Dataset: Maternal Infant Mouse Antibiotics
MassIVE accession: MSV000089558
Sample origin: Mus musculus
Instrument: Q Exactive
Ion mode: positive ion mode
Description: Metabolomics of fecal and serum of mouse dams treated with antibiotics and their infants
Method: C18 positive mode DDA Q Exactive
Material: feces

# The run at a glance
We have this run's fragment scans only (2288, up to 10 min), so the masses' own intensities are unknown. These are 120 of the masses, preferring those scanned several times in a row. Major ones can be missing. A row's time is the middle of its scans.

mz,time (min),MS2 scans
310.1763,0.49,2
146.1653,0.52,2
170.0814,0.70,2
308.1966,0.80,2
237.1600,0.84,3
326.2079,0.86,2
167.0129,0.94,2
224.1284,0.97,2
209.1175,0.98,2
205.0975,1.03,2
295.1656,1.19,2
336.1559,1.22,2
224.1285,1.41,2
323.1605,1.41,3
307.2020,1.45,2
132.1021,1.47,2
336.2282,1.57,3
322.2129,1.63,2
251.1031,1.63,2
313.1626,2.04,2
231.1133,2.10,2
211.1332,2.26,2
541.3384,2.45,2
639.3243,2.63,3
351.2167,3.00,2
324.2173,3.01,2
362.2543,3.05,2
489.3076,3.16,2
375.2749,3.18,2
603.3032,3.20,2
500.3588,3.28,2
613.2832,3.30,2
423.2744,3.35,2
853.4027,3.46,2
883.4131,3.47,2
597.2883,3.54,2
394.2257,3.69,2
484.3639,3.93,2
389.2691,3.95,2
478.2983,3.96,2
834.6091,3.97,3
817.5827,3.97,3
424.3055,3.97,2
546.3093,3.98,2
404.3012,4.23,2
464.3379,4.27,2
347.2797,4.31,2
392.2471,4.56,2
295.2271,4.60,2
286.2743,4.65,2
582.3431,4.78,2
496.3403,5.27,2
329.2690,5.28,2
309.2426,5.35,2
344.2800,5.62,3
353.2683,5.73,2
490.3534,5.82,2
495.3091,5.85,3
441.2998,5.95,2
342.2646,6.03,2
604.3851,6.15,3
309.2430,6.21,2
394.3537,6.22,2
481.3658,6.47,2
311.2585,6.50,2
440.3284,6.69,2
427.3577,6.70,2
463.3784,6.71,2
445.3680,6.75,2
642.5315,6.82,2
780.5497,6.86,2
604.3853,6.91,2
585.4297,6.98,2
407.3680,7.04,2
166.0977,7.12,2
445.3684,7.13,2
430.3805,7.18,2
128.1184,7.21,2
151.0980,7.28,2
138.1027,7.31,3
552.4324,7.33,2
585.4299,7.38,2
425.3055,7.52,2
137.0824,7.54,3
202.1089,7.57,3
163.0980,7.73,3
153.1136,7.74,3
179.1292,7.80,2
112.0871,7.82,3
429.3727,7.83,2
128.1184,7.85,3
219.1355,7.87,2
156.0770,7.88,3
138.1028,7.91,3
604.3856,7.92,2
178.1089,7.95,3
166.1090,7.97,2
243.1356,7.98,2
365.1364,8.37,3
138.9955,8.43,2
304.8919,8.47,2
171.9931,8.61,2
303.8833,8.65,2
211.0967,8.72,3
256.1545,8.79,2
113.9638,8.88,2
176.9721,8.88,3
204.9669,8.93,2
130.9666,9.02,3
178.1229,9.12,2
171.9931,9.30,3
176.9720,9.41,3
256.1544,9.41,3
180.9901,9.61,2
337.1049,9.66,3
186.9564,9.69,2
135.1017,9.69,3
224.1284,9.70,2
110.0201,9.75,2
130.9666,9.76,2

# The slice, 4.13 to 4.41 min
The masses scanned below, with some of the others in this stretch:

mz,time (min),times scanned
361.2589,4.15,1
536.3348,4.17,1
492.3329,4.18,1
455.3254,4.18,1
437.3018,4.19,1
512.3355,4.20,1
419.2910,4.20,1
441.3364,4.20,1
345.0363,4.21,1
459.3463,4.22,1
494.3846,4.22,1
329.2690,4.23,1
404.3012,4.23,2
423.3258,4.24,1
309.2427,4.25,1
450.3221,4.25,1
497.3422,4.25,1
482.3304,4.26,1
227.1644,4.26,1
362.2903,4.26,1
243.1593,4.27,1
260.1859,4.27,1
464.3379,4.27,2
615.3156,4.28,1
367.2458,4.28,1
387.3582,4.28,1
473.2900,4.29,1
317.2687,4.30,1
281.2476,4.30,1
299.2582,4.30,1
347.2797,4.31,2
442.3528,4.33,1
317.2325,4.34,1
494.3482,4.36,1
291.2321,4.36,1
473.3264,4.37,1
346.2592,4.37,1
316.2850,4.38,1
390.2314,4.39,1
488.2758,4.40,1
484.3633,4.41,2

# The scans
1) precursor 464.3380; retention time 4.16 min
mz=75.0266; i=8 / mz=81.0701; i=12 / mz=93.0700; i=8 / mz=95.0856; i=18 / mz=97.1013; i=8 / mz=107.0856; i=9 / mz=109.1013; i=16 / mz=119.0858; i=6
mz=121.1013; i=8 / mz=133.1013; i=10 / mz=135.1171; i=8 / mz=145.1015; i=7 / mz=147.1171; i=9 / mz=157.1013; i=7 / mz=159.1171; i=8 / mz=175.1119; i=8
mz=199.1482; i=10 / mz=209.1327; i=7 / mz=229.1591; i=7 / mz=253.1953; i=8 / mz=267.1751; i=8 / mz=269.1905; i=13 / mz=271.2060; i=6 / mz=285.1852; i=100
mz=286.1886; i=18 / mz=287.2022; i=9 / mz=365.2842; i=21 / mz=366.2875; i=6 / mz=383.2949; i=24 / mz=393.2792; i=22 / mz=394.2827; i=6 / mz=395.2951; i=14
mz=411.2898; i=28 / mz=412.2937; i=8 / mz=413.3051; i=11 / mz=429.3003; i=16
Likely formula C27H42O5 ([M+NH4]+, ion C27H46NO5+). Estimated probability 0.98. Class: Steroids and steroid derivatives.
Fragment ions:
  81.0701 C6H9+
  93.0700 C7H9+
  95.0856 C7H11+
  97.1013 C7H13+
  107.0856 C8H11+
  109.1013 C8H13+
  119.0858 C9H11+
  145.1015 C11H13+
  147.1171 C11H15+
  157.1013 C12H13+
  159.1171 C12H15+
  175.1119 C12H15O+
  199.1482 C15H19+
  209.1327 C16H17+
  229.1591 C16H21O+
  253.1953 C19H25+
  271.2060 C19H27O+
  365.2842 C26H37O+
  383.2949 C26H39O2+
  393.2792 C27H37O2+
  411.2898 C27H39O3+ loss of 2 H2O + NH3
  429.3003 C27H41O4+ loss of H2O + NH3

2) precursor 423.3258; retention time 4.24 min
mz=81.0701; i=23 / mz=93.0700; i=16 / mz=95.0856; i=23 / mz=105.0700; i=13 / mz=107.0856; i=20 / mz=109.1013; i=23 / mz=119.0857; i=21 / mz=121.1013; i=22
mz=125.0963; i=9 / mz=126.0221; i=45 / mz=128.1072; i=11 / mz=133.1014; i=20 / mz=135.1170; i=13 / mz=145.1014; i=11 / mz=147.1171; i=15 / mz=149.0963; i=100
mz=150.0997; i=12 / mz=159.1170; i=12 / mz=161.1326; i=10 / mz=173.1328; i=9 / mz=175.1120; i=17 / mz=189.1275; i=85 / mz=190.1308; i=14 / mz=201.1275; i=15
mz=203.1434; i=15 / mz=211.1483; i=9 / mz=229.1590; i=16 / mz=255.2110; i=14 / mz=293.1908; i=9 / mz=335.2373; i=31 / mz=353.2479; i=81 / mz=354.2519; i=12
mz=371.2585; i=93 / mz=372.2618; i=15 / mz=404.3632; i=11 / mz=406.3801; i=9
Best ion formula, uncertain: C29H43O2+. A better scan would help confirm this. Estimated probability 0.83.
Fragment ions:
  81.0701 C6H9+
  93.0700 C7H9+
  95.0856 C7H11+
  105.0700 C8H9+
  107.0856 C8H11+
  109.1013 C8H13+
  119.0857 C9H11+
  125.0963 C8H13O+
  145.1014 C11H13+
  147.1171 C11H15+
  149.0963 C10H13O+
  159.1170 C12H15+
  161.1326 C12H17+
  173.1328 C13H17+
  175.1120 C12H15O+
  189.1275 C13H17O+
  201.1275 C14H17O+
  203.1434 C14H19O+
  211.1483 C16H19+
  229.1590 C16H21O+
  255.2110 C19H27+
  293.1908 C21H25O+
  335.2373 C24H31O+ loss of C5H12O
  353.2479 C24H33O2+ loss of C5H10

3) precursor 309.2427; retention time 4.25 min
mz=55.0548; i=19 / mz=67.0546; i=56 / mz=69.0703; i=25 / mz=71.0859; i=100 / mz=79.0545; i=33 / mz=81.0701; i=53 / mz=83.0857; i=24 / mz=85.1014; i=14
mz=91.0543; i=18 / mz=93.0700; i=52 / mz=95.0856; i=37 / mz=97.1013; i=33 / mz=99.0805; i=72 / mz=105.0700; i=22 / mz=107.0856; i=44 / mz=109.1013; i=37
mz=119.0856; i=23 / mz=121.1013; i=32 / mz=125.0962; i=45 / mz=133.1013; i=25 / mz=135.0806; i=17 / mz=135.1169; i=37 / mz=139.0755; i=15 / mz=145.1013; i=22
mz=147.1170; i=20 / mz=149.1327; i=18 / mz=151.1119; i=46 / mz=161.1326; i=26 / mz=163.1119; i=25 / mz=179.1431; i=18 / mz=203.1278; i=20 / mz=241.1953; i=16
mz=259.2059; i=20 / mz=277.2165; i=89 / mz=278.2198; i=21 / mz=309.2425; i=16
Composition C19H33O3+; not identified further. Estimated probability 1.00.
Fragment ions:
  55.0548 C4H7+
  67.0546 C5H7+
  69.0703 C5H9+
  71.0859 C5H11+
  79.0545 C6H7+
  81.0701 C6H9+
  83.0857 C6H11+
  85.1014 C6H13+
  91.0543 C7H7+
  93.0700 C7H9+
  95.0856 C7H11+
  97.1013 C7H13+
  99.0805 C6H11O+
  105.0700 C8H9+
  107.0856 C8H11+
  109.1013 C8H13+
  119.0856 C9H11+
  125.0962 C8H13O+
  135.0806 C9H11O+
  139.0755 C8H11O2+
  145.1013 C11H13+
  147.1170 C11H15+
  149.1327 C11H17+
  151.1119 C10H15O+
  161.1326 C12H17+
  163.1119 C11H15O+
  179.1431 C12H19O+
  241.1953 C18H25+
  259.2059 C18H27O+
  277.2165 C18H29O2+ loss of CH4O
  309.2425 precursor

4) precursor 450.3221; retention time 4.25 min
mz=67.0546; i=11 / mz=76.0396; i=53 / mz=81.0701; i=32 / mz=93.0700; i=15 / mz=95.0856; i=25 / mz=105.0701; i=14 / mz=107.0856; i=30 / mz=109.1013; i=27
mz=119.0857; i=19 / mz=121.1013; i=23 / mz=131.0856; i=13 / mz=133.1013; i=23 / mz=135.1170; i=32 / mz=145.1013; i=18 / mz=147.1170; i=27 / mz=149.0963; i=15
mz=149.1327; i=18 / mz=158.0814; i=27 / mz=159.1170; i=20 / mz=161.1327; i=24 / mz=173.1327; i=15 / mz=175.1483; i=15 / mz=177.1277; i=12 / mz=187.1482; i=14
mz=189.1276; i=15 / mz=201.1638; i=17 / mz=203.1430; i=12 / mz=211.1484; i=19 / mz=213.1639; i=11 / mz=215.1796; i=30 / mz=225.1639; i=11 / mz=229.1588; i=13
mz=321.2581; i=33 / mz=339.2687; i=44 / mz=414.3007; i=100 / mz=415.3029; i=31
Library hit: glycodeoxycholic acid; C26H43NO5; [M+H]+; C12CCC(C(C)CCC(=O)NCC(=O)O)C1(C)C(O)CC1C2CCC2CC(O)CCC21C. The spectrum does not separate it from Glycoursodeoxycholic acid (CC(CCC(=O)NCC(=O)O)C1CCC2C3C(O)CC4CC(O)CCC4(C)C3CCC12C). Class: Lipids and lipid-like molecules > Steroids and steroid derivatives.
Fragment ions:
  76.0396 C2H6NO2+
  81.0701 C6H9+
  93.0700 C7H9+
  95.0856 C7H11+
  105.0701 C8H9+
  107.0856 C8H11+
  109.1013 C8H13+
  119.0857 C9H11+
  131.0856 C10H11+
  145.1013 C11H13+
  147.1170 C11H15+
  149.1327 C11H17+
  158.0814 C7H12NO3+
  159.1170 C12H15+
  161.1327 C12H17+
  173.1327 C13H17+
  175.1483 C13H19+
  177.1277 C12H17O+
  187.1482 C14H19+
  201.1638 C15H21+
  203.1430 C14H19O+
  211.1484 C16H19+
  213.1639 C16H21+
  215.1796 C16H23+
  225.1639 C17H21+
  229.1588 C16H21O+
  321.2581 C24H33+
  339.2687 C24H35O+
  414.3007 C26H40NO3+ loss of 2 H2O

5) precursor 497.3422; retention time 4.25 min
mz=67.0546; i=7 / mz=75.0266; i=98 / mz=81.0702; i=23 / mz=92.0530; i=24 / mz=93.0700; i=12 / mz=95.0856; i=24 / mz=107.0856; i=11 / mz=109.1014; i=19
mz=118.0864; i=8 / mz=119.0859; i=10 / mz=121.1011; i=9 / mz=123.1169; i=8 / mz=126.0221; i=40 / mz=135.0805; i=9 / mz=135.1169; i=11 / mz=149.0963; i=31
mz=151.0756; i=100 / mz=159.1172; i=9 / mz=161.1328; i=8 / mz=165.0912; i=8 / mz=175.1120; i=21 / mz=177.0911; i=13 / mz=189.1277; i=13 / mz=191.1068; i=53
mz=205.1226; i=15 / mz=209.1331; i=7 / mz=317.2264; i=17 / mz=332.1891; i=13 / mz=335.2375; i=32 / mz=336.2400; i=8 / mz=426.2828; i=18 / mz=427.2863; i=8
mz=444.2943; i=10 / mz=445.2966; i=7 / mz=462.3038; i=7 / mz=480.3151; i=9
Candidate ion formulas, none certain: C27H49N2O4S+ 0.60. If C27H49N2O4S+: fragments: 480.3151 C27H46NO4S+, 462.3038 C27H44NO3S+, 444.2943 C27H42NO2S+, 426.2828 C27H40NOS+, 332.1891 C16H30NO4S+, 209.1331 C16H17+, 205.1226 C13H17O2+, 191.1068 C12H15O2+, 189.1277 C13H17O+, 177.0911 C11H13O2+, 175.1120 C12H15O+, 165.0912 C10H13O2+, 161.1328 C12H17+, 159.1172 C12H15+, 151.0756 C9H11O2+, 149.0963 C10H13O+, 135.0805 C9H11O+, 126.0221 C2H8NO3S+, 123.1169 C9H15+, 119.0859 C9H11+, 118.0864 C5H12NO2+, 109.1014 C8H13+, 107.0856 C8H11+, 95.0856 C7H11+, 93.0700 C7H9+, 92.0530 C3H10NS+, 81.0702 C6H9+, 75.0266 C3H7S+, 67.0546 C5H7+.

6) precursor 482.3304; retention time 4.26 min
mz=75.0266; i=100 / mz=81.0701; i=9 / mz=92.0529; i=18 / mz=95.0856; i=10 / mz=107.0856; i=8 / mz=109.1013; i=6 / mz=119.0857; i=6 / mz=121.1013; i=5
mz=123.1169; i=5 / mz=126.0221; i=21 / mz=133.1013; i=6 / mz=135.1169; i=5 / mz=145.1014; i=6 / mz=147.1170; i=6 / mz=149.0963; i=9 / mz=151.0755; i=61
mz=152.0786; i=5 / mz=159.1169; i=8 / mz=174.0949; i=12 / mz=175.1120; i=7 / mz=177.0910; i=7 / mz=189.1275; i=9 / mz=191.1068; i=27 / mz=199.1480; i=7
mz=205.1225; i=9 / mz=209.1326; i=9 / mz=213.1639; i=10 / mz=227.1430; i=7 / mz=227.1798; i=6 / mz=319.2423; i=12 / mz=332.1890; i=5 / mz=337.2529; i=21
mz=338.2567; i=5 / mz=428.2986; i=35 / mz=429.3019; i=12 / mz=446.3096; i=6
Tentatively CSCCNC(=O)CCC(C)C1CCC2C3C(O)CC4CC(O)CCC4(C)C3CC(O)C12C or a related isomer (C27H47NO4S, [M+H]+). Estimated probability 0.52. Class: Steroids and steroid derivatives.
Fragment ions:
  75.0266 C3H7S+
  81.0701 C6H9+
  92.0529 C3H10NS+
  95.0856 C7H11+
  107.0856 C8H11+
  109.1013 C8H13+
  119.0857 C9H11+
  123.1169 C9H15+
  126.0221 C2H8NO3S+
  145.1014 C11H13+
  147.1170 C11H15+
  149.0963 C10H13O+
  151.0755 C9H11O2+
  159.1169 C12H15+
  174.0949 C8H16NOS+
  175.1120 C12H15O+
  177.0910 C11H13O2+
  189.1275 C13H17O+
  191.1068 C12H15O2+
  199.1480 C15H19+
  205.1225 C13H17O2+
  209.1326 C16H17+
  213.1639 C16H21+
  227.1430 C16H19O+
  227.1798 C17H23+
  319.2423 C24H31+
  332.1890 C16H30NO4S+
  337.2529 C24H33O+
  428.2986 C27H42NOS+ loss of 3 H2O
  446.3096 C27H44NO2S+ loss of 2 H2O
Candidates for C27H47NO4S [M+H]+, with the chance of each:
  CSCCNC(=O)CCC(C)C1CCC2C3C(O)CC4CC(O)CCC4(C)C3CC(O)C12C 40%
  CSCCNC(=O)CCC(C)C1CCC2C3C(O)C(O)C4CC(O)CCC4(C)C3CCC12C 13%
  other 47%

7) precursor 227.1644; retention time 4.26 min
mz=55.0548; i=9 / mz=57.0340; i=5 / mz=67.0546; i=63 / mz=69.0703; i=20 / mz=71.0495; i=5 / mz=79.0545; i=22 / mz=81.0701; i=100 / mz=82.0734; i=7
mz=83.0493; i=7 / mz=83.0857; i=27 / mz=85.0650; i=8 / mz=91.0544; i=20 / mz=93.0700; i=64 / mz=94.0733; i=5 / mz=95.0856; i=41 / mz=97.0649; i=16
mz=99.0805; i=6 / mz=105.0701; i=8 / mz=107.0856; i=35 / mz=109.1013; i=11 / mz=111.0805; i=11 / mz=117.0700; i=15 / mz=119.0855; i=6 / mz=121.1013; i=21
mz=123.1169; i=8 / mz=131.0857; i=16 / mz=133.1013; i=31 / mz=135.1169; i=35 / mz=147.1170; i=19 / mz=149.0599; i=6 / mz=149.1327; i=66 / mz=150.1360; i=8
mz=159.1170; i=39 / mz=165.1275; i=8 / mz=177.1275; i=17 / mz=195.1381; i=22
Composition C13H23O3+; not identified further. Estimated probability 1.00. Class: Fatty Acyls.
Fragment ions:
  55.0548 C4H7+
  57.0340 C3H5O+
  67.0546 C5H7+
  69.0703 C5H9+
  71.0495 C4H7O+
  79.0545 C6H7+
  81.0701 C6H9+
  83.0493 C5H7O+
  83.0857 C6H11+
  85.0650 C5H9O+
  91.0544 C7H7+
  93.0700 C7H9+
  95.0856 C7H11+
  97.0649 C6H9O+
  99.0805 C6H11O+
  105.0701 C8H9+
  107.0856 C8H11+
  109.1013 C8H13+
  111.0805 C7H11O+
  117.0700 C9H9+
  119.0855 C9H11+
  123.1169 C9H15+
  131.0857 C10H11+
  147.1170 C11H15+
  149.1327 C11H17+ loss of C2H6O3
  159.1170 C12H15+
  165.1275 C11H17O+ loss of C2H6O2
  177.1275 C12H17O+
  195.1381 C12H19O2+ loss of CH4O

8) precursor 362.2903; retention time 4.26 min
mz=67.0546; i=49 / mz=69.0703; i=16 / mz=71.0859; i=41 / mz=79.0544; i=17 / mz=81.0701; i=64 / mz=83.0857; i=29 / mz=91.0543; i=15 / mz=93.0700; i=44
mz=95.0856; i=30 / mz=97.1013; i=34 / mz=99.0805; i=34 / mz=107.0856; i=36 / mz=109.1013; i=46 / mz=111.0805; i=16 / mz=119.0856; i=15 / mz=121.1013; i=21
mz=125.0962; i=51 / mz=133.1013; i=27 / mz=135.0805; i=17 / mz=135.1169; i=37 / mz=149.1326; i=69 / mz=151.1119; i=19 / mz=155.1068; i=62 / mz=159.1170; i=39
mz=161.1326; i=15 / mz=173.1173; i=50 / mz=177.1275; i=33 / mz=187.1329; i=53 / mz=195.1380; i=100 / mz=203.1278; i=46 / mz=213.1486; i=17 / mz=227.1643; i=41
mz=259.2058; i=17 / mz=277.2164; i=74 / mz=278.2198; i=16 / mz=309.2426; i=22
Likely formula C19H36O5 ([M+NH4]+, ion C19H40NO5+). Estimated probability 0.98. Class: Fatty Acyls.
Fragment ions:
  67.0546 C5H7+
  69.0703 C5H9+
  71.0859 C5H11+
  79.0544 C6H7+
  81.0701 C6H9+
  83.0857 C6H11+
  91.0543 C7H7+
  93.0700 C7H9+
  95.0856 C7H11+
  97.1013 C7H13+
  99.0805 C6H11O+
  107.0856 C8H11+
  109.1013 C8H13+
  111.0805 C7H11O+
  119.0856 C9H11+
  125.0962 C8H13O+
  135.0805 C9H11O+
  149.1326 C11H17+
  151.1119 C10H15O+
  155.1068 C9H15O2+
  159.1170 C12H15+
  161.1326 C12H17+
  173.1173 C9H17O3+
  177.1275 C12H17O+
  187.1329 C10H19O3+
  195.1380 C12H19O2+
  203.1278 C10H19O4+
  259.2058 C18H27O+
  277.2164 C18H29O2+
  309.2426 C19H33O3+ loss of 2 H2O + NH3

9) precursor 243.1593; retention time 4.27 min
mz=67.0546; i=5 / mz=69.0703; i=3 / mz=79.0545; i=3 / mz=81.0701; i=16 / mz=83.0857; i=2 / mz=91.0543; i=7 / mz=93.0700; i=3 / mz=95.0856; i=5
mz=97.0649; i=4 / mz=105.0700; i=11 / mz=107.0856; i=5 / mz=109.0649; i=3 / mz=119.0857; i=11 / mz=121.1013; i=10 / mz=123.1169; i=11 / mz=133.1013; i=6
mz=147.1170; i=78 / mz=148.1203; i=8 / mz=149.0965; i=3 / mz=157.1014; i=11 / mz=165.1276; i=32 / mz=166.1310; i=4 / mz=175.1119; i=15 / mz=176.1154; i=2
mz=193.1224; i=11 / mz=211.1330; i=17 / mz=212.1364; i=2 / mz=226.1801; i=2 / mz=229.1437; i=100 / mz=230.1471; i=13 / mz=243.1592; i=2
Tentatively the lipid FA 12:2;O2 methyl ester (C13H22O4, [M+H]+). Estimated probability 0.54.
Fragment ions:
  67.0546 C5H7+
  81.0701 C6H9+
  91.0543 C7H7+
  95.0856 C7H11+
  97.0649 C6H9O+
  105.0700 C8H9+
  107.0856 C8H11+
  119.0857 C9H11+
  123.1169 C9H15+
  147.1170 C11H15+
  157.1014 C12H13+
  165.1276 C11H17O+ loss of C2H6O3
  175.1119 C12H15O+
  193.1224 C12H17O2+
  211.1330 C12H19O3+ loss of CH4O
  229.1437 C12H21O4+ loss of CH2
  243.1592 precursor

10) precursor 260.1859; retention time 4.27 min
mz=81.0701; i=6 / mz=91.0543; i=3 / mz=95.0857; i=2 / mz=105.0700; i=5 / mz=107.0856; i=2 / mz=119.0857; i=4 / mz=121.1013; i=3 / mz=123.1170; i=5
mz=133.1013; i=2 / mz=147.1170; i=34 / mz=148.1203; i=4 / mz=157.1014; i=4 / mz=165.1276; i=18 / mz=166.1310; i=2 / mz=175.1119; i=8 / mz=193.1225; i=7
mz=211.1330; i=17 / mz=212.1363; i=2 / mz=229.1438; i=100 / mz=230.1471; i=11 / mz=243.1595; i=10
Appears at about the same time as scan 9, and together they fit one molecule, C13H22O4, as [M+H]+ there and [M+NH4]+ here. The ion is then C13H26NO4+.
Fragment ions:
  81.0701 C6H9+
  105.0700 C8H9+
  123.1170 C9H15+
  147.1170 C11H15+
  157.1014 C12H13+
  165.1276 C11H17O+
  175.1119 C12H15O+
  193.1225 C12H17O2+
  211.1330 C12H19O3+
  229.1438 C12H21O4+ loss of CH5N
  243.1595 C13H23O4+ loss of NH3

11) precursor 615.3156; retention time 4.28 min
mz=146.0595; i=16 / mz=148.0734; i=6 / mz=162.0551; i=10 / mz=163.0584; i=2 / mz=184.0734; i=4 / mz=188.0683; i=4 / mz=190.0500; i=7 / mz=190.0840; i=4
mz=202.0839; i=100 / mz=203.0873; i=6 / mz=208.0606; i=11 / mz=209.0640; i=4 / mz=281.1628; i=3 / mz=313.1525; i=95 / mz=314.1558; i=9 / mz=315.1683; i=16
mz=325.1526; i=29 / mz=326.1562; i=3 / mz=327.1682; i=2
Likely Urobilinogen, CCC1=C(C)C(Cc2[nH]c(Cc3[nH]c(CC4NC(=O)C(C)=C4CC)c(C)c3CCC(=O)O)c(CCC(=O)O)c2C)NC1=O (C33H44N4O6, [M+Na]+). Estimated probability 0.72. Class: Tetrapyrroles and derivatives.
Fragment ions:
  146.0595 C9H8NO+
  148.0734 C7H11NNaO+
  162.0551 C9H8NO2+
  190.0500 C10H8NO3+
  202.0839 C10H13NNaO2+
  208.0606 C10H10NO4+
  313.1525 C16H22N2NaO3+
  315.1683 C16H24N2NaO3+
  325.1526 C17H22N2NaO3+
Candidates for C33H44N4O6 [M+Na]+, with the chance of each:
  Urobilinogen, CCC1=C(C)C(Cc2[nH]c(Cc3[nH]c(CC4NC(=O)C(C)=C4CC)c(C)c3CCC(=O)O)c(CCC(=O)O)c2C)NC1=O 72%
  CCC1=C(C)C(Cc2[nH]c(Cc3[nH]c(CC4NC(=O)C(CC)=C4C)c(C)c3CCC(=O)O)c(CCC(=O)O)c2C)NC1=O 8%
  other 20%

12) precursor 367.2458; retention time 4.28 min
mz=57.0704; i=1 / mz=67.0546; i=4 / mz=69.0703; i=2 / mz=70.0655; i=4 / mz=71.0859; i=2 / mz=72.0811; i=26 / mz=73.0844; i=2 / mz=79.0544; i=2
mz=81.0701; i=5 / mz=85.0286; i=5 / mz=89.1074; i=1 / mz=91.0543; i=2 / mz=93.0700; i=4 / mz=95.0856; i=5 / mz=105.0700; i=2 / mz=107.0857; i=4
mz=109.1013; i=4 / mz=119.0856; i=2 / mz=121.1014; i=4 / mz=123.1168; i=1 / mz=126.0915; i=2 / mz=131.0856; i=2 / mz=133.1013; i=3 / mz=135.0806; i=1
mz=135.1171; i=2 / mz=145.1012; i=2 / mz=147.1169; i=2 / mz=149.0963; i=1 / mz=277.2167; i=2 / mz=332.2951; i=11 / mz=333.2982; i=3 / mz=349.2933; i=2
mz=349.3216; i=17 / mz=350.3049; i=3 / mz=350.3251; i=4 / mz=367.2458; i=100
Appears at about the same time as scan 8, and together they fit one molecule, C19H36O5, as [M+NH4]+ there and [M+Na]+ here. From this scan alone: Small ions: 149.0963 C10H13O+, 147.1169 C11H15+, 145.1012 C11H13+, 131.0856 C10H11+, 126.0915 C7H12NO+, 123.1168 C9H15+, 119.0856 C9H11+, 109.1013 C8H13+, 107.0857 C8H11+, 105.0700 C8H9+, 95.0856 C7H11+, 93.0700 C7H9+, 91.0543 C7H7+, 89.1074 C4H13N2+, 85.0286 C4H5O2+, 81.0701 C6H9+, 79.0544 C6H7+, 72.0811 C4H10N+, 71.0859 C5H11+, 70.0655 C4H8N+, 69.0703 C5H9+, 67.0546 C5H7+, 57.0704 C4H9+. Often a marker: 70.0655 (proline immonium); isomers are possible.

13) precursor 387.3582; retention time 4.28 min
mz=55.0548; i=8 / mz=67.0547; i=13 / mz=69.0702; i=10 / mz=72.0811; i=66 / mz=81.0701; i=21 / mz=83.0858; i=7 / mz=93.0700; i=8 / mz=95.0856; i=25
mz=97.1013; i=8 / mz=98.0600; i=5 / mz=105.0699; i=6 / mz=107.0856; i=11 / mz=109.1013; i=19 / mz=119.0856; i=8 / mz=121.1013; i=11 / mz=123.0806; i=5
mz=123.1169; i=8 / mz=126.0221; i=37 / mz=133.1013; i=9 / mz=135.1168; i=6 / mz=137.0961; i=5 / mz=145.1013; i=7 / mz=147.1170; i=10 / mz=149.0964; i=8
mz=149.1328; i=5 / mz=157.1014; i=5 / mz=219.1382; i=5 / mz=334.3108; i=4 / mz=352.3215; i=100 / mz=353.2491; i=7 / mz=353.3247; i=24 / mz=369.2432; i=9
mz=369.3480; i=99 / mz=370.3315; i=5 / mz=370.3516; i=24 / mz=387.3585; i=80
Likely formula C22H46N2O3 ([M+H]+, ion C22H47N2O3+). Estimated probability 0.92.
Fragment ions:
  55.0548 C4H7+
  67.0547 C5H7+
  69.0702 C5H9+
  72.0811 C4H10N+
  81.0701 C6H9+
  83.0858 C6H11+
  93.0700 C7H9+
  95.0856 C7H11+
  97.1013 C7H13+
  98.0600 C5H8NO+
  105.0699 C8H9+
  107.0856 C8H11+
  109.1013 C8H13+
  119.0856 C9H11+
  123.0806 C8H11O+
  123.1169 C9H15+
  137.0961 C9H13O+
  145.1013 C11H13+
  147.1170 C11H15+
  149.0964 C10H13O+
  149.1328 C11H17+
  157.1014 C12H13+
  334.3108 C22H40NO+ loss of 2 H2O + NH3
  352.3215 C22H42NO2+ loss of H2O + NH3
  369.3480 C22H45N2O2+ loss of H2O
  370.3315 C22H44NO3+ loss of NH3
  387.3585 precursor

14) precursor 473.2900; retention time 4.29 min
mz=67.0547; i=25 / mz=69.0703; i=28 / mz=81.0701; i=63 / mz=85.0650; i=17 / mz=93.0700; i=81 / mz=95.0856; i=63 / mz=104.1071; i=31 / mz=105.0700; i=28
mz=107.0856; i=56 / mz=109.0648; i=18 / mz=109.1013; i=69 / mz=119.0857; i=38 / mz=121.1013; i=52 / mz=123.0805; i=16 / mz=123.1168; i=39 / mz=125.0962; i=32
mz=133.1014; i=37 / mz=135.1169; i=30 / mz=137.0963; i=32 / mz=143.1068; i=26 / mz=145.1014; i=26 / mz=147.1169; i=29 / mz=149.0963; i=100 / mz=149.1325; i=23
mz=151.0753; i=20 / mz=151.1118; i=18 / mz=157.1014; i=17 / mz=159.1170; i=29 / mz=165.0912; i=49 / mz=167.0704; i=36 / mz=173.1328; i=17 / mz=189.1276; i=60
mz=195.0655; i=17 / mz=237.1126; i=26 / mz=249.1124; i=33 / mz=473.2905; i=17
Best ion formula, uncertain: C28H41O6+. Estimated probability 0.88.
Fragment ions:
  67.0547 C5H7+
  69.0703 C5H9+
  81.0701 C6H9+
  85.0650 C5H9O+
  93.0700 C7H9+
  95.0856 C7H11+
  105.0700 C8H9+
  107.0856 C8H11+
  109.0648 C7H9O+
  109.1013 C8H13+
  119.0857 C9H11+
  123.0805 C8H11O+
  123.1168 C9H15+
  125.0962 C8H13O+
  137.0963 C9H13O+
  143.1068 C8H15O2+
  145.1014 C11H13+
  147.1169 C11H15+
  149.0963 C10H13O+
  149.1325 C11H17+
  151.0753 C9H11O2+
  151.1118 C10H15O+
  157.1014 C12H13+
  159.1170 C12H15+
  165.0912 C10H13O2+
  167.0704 C9H11O3+
  173.1328 C13H17+
  189.1276 C13H17O+
  195.0655 C10H11O4+
  237.1126 C13H17O4+
  249.1124 C14H17O4+
  473.2905 precursor

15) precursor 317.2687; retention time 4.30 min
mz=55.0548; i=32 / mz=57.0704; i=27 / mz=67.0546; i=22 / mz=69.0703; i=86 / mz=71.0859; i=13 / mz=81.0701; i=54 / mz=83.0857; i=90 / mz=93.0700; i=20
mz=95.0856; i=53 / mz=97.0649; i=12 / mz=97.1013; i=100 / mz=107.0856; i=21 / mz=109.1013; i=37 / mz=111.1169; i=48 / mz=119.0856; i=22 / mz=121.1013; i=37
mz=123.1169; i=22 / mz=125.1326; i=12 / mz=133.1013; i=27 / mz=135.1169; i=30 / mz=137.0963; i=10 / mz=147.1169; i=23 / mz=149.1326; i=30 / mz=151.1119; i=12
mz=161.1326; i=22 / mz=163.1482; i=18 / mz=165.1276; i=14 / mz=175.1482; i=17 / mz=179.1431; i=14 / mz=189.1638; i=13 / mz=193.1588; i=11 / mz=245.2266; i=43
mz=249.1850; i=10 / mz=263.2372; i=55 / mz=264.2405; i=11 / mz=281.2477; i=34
Likely formula C18H36O4 ([M+H]+, ion C18H37O4+). Estimated probability 0.97. Class: Fatty Acyls.
Fragment ions:
  55.0548 C4H7+
  57.0704 C4H9+
  67.0546 C5H7+
  69.0703 C5H9+
  71.0859 C5H11+
  81.0701 C6H9+
  83.0857 C6H11+
  93.0700 C7H9+
  95.0856 C7H11+
  97.0649 C6H9O+
  97.1013 C7H13+
  107.0856 C8H11+
  109.1013 C8H13+
  111.1169 C8H15+
  119.0856 C9H11+
  123.1169 C9H15+
  125.1326 C9H17+
  137.0963 C9H13O+
  147.1169 C11H15+
  149.1326 C11H17+
  151.1119 C10H15O+
  161.1326 C12H17+
  163.1482 C12H19+
  165.1276 C11H17O+
  245.2266 C18H29+
  263.2372 C18H31O+ loss of 3 H2O
  281.2477 C18H33O2+ loss of 2 H2O

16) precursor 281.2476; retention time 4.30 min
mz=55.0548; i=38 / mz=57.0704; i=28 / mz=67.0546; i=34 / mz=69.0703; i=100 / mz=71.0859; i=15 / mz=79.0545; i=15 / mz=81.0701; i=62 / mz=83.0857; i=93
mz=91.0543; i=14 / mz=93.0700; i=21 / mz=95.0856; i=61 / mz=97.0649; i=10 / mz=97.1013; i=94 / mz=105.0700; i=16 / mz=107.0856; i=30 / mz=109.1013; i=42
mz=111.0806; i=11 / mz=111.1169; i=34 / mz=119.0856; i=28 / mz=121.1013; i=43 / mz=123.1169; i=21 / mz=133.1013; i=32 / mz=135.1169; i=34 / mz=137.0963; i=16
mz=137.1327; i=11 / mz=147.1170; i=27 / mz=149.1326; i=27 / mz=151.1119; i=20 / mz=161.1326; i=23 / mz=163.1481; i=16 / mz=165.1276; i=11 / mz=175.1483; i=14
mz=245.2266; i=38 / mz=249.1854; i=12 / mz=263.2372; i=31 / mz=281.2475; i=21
Comes out with scan 15, and the two masses fit one molecule, C18H36O4, as [M+H]+ there and [M+H-2H2O]+ here. That would make the ion C18H33O2+.
Fragment ions:
  55.0548 C4H7+
  57.0704 C4H9+
  67.0546 C5H7+
  69.0703 C5H9+
  71.0859 C5H11+
  79.0545 C6H7+
  81.0701 C6H9+
  83.0857 C6H11+
  91.0543 C7H7+
  93.0700 C7H9+
  95.0856 C7H11+
  97.0649 C6H9O+
  97.1013 C7H13+
  105.0700 C8H9+
  107.0856 C8H11+
  109.1013 C8H13+
  111.0806 C7H11O+
  111.1169 C8H15+
  119.0856 C9H11+
  123.1169 C9H15+
  137.0963 C9H13O+
  137.1327 C10H17+
  147.1170 C11H15+
  149.1326 C11H17+
  151.1119 C10H15O+
  163.1481 C12H19+
  165.1276 C11H17O+
  245.2266 C18H29+ loss of 2 H2O
  263.2372 C18H31O+ loss of H2O
  281.2475 precursor

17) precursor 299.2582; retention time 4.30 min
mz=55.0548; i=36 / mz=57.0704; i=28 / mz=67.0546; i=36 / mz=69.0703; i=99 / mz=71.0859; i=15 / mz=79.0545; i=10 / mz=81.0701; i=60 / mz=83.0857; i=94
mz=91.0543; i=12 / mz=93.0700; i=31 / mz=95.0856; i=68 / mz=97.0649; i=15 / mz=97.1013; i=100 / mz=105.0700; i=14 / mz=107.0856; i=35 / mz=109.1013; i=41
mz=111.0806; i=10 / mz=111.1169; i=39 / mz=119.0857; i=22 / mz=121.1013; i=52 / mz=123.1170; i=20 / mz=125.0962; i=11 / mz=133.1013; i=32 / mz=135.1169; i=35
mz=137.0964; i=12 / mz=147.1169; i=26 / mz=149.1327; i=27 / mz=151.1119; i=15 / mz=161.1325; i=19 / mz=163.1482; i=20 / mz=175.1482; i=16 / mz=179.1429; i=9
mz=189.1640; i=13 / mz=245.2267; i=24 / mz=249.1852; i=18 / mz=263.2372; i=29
Elutes with scan 15, and the two masses fit one molecule, C18H36O4, as [M+H]+ there and [M+H-H2O]+ here. So this ion is probably C18H35O3+.
Fragment ions:
  55.0548 C4H7+
  57.0704 C4H9+
  67.0546 C5H7+
  69.0703 C5H9+
  71.0859 C5H11+
  79.0545 C6H7+
  81.0701 C6H9+
  83.0857 C6H11+
  91.0543 C7H7+
  93.0700 C7H9+
  95.0856 C7H11+
  97.0649 C6H9O+
  97.1013 C7H13+
  105.0700 C8H9+
  107.0856 C8H11+
  109.1013 C8H13+
  111.0806 C7H11O+
  111.1169 C8H15+
  119.0857 C9H11+
  123.1170 C9H15+
  125.0962 C8H13O+
  137.0964 C9H13O+
  147.1169 C11H15+
  149.1327 C11H17+
  151.1119 C10H15O+
  161.1325 C12H17+
  163.1482 C12H19+
  245.2267 C18H29+ loss of 3 H2O
  263.2372 C18H31O+ loss of 2 H2O

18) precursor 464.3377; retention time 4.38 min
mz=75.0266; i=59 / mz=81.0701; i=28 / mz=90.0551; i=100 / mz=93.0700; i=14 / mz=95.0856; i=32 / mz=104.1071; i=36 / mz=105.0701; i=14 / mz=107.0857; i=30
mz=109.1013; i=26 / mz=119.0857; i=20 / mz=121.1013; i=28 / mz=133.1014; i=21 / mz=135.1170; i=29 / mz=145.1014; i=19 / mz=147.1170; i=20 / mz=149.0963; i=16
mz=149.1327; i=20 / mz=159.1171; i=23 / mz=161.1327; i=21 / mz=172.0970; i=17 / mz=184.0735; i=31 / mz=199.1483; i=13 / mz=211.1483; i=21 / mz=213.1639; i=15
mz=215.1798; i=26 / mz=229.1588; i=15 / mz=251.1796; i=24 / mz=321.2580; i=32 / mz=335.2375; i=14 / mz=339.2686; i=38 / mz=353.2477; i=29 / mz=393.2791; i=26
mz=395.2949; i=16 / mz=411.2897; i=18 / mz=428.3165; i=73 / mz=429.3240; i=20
Precursor loses 2 H2O to 428.3165. Small ions: 172.0970 C8H14NO3+, 161.1327 C12H17+, 159.1171 C12H15+, 149.1327 C11H17+, 149.0963 C10H13O+, 147.1170 C11H15+, 145.1014 C11H13+, 119.0857 C9H11+, 109.1013 C8H13+, 107.0857 C8H11+, 105.0701 C8H9+, 104.1071 C5H14NO+, 95.0856 C7H11+, 93.0700 C7H9+, 90.0551 C3H8NO2+, 81.0701 C6H9+. Often a marker: 104.1071 (choline); isomers are possible.

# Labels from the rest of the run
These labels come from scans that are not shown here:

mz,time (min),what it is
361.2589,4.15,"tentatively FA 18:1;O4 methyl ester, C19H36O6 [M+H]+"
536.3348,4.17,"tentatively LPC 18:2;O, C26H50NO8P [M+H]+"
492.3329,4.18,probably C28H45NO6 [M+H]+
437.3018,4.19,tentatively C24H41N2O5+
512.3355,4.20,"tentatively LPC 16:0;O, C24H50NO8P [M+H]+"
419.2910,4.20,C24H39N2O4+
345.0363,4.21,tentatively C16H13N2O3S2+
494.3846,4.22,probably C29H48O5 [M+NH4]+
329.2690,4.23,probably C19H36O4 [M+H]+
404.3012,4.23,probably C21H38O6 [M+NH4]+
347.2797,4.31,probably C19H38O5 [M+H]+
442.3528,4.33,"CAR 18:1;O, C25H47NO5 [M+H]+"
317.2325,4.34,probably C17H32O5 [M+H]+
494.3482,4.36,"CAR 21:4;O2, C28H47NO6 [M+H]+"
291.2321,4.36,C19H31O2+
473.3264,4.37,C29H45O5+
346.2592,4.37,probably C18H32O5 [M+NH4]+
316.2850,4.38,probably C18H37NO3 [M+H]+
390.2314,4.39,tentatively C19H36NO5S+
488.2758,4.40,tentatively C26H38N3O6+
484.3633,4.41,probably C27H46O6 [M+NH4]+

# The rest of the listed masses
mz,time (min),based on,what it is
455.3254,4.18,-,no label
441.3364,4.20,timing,probably [M+H-2H2O]+ of the molecule that gives 494.3846 (C29H48O5)
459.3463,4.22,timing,probably [M+H-H2O]+ of the molecule that gives 494.3846 (C29H48O5)
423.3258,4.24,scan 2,tentatively C29H43O2+
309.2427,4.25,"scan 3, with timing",probably [M+H-2H2O]+ of the molecule that gives 362.2903 (C19H36O5)
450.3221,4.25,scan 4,"putatively glycodeoxycholic acid or an isomer, C26H43NO5 [M+H]+"
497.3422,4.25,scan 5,no label
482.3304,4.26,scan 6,"tentatively CSCCNC(=O)CCC(C)C1CCC2C3C(O)CC4CC(O)CCC4(C)C3CC(O)C12C or an isomer, C27H47NO4S [M+H]+"
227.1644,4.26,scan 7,C13H23O3+
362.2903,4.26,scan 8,probably C19H36O5 [M+NH4]+
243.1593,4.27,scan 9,"tentatively FA 12:2;O2 methyl ester, C13H22O4 [M+H]+"
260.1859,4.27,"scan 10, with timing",probably [M+NH4]+ of the molecule that gives 243.1593 (tentatively FA 12:2;O2 methyl ester)
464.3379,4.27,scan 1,probably C27H42O5 [M+NH4]+
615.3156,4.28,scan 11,"likely Urobilinogen, C33H44N4O6 [M+Na]+"
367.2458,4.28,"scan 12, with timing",probably [M+Na]+ of the molecule that gives 362.2903 (C19H36O5)
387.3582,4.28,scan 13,probably C22H46N2O3 [M+H]+
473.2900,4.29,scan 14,tentatively C28H41O6+
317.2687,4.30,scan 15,probably C18H36O4 [M+H]+
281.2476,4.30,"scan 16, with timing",probably [M+H-2H2O]+ of the molecule that gives 317.2687 (C18H36O4)
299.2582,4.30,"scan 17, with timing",probably [M+H-H2O]+ of the molecule that gives 317.2687 (C18H36O4)

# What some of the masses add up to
- At 4.22 min, 3 masses probably come from one molecule, C29H48O5: 494.3846 [M+NH4]+, 459.3463 [M+H-H2O]+ and 441.3364 [M+H-2H2O]+.
- At 4.26 min, 3 masses probably come from one molecule, C19H36O5: 362.2903 [M+NH4]+, 367.2458 [M+Na]+ and 309.2427 [M+H-2H2O]+.
- At 4.27 min, 2 masses probably come from one molecule, tentatively FA 12:2;O2 methyl ester (C13H22O4): 243.1593 [M+H]+ and 260.1859 [M+NH4]+.
- At 4.30 min, 3 masses probably come from one molecule, C18H36O4: 317.2687 [M+H]+, 299.2582 [M+H-H2O]+ and 281.2476 [M+H-2H2O]+.